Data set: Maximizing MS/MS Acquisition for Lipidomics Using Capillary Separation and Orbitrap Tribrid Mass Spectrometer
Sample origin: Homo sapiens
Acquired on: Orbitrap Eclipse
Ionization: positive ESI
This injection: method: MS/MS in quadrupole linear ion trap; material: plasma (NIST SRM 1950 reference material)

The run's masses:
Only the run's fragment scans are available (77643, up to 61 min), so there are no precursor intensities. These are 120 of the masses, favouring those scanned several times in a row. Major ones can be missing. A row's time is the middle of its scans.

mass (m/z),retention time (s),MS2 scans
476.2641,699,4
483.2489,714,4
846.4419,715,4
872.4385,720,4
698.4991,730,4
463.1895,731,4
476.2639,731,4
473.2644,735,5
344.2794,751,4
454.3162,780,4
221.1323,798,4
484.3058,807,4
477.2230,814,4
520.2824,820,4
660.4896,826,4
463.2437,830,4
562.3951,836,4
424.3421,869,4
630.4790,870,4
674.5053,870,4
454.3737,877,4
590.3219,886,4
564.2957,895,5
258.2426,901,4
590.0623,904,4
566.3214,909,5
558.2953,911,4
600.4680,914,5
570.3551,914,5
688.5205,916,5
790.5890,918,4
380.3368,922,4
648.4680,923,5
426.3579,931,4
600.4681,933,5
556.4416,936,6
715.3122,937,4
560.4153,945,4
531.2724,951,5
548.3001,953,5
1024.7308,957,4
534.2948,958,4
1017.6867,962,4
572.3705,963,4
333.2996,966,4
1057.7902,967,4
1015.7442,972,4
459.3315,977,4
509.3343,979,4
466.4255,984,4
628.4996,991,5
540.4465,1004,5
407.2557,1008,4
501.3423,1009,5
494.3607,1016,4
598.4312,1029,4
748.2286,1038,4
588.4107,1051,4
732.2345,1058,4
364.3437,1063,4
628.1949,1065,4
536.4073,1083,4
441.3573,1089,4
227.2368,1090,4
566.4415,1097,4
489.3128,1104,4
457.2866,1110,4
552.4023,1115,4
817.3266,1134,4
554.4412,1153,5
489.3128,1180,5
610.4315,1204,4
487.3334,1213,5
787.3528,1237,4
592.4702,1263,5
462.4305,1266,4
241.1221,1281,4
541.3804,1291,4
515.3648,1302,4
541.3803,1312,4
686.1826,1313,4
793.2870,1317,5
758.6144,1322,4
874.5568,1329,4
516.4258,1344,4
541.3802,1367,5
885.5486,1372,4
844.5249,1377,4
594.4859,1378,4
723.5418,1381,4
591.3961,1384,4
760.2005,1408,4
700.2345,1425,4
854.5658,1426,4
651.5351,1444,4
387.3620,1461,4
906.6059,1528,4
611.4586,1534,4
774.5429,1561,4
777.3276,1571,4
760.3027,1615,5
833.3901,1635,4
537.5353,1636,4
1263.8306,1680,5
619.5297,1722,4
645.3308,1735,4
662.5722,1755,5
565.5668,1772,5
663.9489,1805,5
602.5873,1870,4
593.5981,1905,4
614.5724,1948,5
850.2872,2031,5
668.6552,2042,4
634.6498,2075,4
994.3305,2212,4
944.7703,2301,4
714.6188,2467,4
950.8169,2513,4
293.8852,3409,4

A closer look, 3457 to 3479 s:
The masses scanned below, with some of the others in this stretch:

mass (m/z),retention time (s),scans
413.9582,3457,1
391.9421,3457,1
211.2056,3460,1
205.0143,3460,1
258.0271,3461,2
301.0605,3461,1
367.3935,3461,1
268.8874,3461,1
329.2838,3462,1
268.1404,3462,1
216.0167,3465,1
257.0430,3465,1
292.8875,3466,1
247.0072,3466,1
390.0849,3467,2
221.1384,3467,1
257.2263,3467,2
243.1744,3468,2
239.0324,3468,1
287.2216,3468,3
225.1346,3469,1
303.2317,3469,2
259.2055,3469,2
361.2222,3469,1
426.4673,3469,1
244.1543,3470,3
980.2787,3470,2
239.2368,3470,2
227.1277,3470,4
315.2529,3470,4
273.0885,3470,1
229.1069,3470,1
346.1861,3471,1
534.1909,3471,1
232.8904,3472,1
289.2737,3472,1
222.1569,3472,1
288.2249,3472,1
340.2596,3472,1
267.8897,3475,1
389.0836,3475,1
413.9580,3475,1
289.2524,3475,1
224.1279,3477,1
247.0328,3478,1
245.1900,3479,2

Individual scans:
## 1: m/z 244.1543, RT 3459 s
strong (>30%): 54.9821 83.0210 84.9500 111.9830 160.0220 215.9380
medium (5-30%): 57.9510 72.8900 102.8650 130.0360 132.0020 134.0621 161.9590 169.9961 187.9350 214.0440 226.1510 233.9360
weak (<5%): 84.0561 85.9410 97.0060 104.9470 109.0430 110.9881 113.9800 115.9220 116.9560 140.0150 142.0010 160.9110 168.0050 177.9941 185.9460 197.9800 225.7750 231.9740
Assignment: Tentative composition C12H22NO4+. Much of the strong signal is not assigned to this ion.

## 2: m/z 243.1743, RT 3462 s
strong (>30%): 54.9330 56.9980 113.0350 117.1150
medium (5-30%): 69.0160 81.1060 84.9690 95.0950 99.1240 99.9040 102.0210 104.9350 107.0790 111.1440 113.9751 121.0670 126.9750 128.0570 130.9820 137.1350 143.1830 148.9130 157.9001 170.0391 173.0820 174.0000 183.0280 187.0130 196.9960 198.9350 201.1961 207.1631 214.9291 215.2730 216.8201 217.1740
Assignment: No confident match or formula.

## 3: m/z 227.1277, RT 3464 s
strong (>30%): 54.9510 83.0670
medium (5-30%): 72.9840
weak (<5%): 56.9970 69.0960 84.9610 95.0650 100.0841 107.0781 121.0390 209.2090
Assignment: The ion is C12H19O4+. A better scan would help confirm this. Much of the strong signal is not assigned to this ion.

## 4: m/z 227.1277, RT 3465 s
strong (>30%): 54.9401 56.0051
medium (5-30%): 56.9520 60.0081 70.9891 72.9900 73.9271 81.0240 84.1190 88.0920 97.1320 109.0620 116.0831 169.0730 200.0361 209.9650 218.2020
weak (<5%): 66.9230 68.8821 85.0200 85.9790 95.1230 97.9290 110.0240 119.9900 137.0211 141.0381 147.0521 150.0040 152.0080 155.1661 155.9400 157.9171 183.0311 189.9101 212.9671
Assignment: The ion is C12H19O4+. A better scan would help confirm this. Much of the strong signal is not assigned to this ion.

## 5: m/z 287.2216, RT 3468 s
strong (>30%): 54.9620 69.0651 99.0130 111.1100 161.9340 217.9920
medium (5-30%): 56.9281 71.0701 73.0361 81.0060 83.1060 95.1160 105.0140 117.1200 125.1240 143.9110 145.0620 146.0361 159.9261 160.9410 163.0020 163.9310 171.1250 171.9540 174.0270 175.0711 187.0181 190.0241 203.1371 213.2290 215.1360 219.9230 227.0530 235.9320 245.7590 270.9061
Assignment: Tentative composition C16H31O4+. Much of the strong signal is not assigned to this ion.

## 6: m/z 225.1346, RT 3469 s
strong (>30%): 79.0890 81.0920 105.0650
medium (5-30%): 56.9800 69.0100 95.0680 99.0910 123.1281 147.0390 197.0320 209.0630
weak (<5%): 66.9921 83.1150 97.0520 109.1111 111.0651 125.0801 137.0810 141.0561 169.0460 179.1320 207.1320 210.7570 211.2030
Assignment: Unknown.

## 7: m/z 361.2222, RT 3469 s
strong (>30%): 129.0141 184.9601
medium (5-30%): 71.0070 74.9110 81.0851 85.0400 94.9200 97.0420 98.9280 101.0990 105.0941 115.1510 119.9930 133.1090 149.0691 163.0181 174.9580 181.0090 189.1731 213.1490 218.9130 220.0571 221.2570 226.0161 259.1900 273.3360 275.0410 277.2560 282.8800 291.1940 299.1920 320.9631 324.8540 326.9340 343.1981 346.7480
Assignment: Tentative composition C18H33O7+. Much of the strong signal is not assigned to this ion.

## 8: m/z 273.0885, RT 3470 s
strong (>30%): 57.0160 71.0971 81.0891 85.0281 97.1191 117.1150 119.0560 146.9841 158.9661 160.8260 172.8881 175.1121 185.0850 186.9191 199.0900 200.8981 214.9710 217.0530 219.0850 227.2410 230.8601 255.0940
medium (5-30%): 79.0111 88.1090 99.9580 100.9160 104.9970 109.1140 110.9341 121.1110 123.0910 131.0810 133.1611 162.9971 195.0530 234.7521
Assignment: Precursor loses H3PO4 to 175.1121.

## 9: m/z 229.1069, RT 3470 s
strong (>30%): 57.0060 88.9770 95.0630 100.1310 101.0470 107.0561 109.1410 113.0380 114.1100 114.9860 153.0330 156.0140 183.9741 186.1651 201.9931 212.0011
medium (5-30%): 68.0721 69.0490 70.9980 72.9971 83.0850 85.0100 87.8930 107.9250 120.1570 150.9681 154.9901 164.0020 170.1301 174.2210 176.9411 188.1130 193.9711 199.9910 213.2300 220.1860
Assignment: Unknown.

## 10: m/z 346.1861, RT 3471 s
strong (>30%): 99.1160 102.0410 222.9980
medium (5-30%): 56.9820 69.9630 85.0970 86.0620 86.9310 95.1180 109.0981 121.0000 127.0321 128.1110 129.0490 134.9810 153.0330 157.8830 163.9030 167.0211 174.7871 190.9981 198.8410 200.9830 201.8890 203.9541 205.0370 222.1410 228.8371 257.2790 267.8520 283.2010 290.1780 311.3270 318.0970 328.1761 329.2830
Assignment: Tentative composition C16H28NO7+. Much of the strong signal is not assigned to this ion.

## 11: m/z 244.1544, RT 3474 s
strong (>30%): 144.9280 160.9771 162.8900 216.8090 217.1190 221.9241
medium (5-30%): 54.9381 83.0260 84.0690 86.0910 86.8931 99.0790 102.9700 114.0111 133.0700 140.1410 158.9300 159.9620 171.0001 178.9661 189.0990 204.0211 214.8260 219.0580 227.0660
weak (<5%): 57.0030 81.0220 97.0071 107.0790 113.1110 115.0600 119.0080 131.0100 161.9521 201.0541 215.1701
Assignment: Tentative composition C12H22NO4+. Much of the strong signal is not assigned to this ion.

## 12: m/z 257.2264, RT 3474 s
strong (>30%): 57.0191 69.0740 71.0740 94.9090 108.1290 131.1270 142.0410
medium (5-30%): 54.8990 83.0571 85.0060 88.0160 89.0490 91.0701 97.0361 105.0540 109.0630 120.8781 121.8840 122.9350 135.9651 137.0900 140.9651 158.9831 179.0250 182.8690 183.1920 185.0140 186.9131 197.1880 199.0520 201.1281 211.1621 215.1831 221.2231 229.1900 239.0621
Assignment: Unknown.

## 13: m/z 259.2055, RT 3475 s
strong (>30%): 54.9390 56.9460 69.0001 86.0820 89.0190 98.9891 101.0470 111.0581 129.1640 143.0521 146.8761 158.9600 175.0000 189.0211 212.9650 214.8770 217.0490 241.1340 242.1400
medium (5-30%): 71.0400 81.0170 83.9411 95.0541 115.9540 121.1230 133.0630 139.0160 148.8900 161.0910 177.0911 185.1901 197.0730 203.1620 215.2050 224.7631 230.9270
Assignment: Tentative composition C18H27O+. Much of the strong signal is not assigned to this ion.

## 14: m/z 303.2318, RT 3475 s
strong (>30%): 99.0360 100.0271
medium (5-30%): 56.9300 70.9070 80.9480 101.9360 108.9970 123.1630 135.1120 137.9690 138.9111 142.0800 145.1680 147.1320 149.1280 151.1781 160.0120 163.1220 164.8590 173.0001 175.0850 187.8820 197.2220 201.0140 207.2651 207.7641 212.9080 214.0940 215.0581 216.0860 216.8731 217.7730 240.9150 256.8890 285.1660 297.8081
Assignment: Tentative composition C20H31O2+. Much of the strong signal is not assigned to this ion.

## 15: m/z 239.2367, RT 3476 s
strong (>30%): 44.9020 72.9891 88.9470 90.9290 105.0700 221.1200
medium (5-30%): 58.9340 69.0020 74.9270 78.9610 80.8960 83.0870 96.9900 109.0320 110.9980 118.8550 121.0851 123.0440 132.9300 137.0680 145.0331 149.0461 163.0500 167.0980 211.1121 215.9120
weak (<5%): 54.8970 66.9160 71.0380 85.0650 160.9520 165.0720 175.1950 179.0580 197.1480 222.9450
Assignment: Unknown.

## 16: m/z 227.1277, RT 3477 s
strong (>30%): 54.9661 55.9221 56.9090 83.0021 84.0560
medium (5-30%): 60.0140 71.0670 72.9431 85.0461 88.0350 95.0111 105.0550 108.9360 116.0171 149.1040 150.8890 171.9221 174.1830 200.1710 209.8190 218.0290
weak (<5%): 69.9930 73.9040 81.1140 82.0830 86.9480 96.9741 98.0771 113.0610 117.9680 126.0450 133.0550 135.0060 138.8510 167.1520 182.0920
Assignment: Tentative composition C12H19O4+. Much of the strong signal is not assigned to this ion.

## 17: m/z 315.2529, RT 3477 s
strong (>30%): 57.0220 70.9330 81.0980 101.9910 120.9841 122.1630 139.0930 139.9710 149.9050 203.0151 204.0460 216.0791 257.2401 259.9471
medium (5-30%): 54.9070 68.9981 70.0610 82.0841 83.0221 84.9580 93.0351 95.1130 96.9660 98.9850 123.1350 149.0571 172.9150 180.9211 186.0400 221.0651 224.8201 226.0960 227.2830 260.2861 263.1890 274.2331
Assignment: Tentative composition C18H35O4+. Much of the strong signal is not assigned to this ion.

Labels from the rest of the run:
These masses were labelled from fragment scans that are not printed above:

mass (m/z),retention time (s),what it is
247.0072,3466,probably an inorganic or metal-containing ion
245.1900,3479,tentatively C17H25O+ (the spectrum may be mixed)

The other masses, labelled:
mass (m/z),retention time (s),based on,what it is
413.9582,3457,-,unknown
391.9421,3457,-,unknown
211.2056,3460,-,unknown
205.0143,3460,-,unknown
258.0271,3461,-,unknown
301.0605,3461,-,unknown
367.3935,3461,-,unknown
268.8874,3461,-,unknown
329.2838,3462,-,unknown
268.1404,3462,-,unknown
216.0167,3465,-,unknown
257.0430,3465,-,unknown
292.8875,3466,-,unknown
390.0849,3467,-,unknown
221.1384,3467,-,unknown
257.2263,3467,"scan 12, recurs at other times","unknown (perhaps background, or a peak's tail)"
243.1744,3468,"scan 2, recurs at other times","unknown (perhaps background, or a peak's tail)"
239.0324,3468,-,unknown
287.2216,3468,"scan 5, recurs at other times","tentatively C16H31O4+ (the spectrum may be mixed) (perhaps background, or a peak's tail)"
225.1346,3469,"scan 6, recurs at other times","unknown (perhaps background, or a peak's tail)"
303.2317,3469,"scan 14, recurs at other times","tentatively C20H31O2+ (the spectrum may be mixed) (perhaps background, or a peak's tail)"
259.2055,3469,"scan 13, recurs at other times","tentatively C18H27O+ (the spectrum may be mixed) (perhaps background, or a peak's tail)"
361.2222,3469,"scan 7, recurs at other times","tentatively C18H33O7+ (the spectrum may be mixed) (perhaps background, or a peak's tail)"
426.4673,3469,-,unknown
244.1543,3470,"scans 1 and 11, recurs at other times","tentatively C12H22NO4+ (the spectrum may be mixed) (perhaps background, or a peak's tail)"
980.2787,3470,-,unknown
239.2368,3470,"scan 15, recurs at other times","unknown (perhaps background, or a peak's tail)"
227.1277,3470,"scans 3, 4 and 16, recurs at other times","probably C12H19O4+ (the spectrum may be mixed) (perhaps background, or a peak's tail)"
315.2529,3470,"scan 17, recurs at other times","tentatively C18H35O4+ (the spectrum may be mixed) (perhaps background, or a peak's tail)"
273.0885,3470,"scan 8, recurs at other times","unknown (perhaps background, or a peak's tail)"
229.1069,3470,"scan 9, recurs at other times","unknown (perhaps background, or a peak's tail)"
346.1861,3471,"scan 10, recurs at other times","tentatively C16H28NO7+ (the spectrum may be mixed) (perhaps background, or a peak's tail)"
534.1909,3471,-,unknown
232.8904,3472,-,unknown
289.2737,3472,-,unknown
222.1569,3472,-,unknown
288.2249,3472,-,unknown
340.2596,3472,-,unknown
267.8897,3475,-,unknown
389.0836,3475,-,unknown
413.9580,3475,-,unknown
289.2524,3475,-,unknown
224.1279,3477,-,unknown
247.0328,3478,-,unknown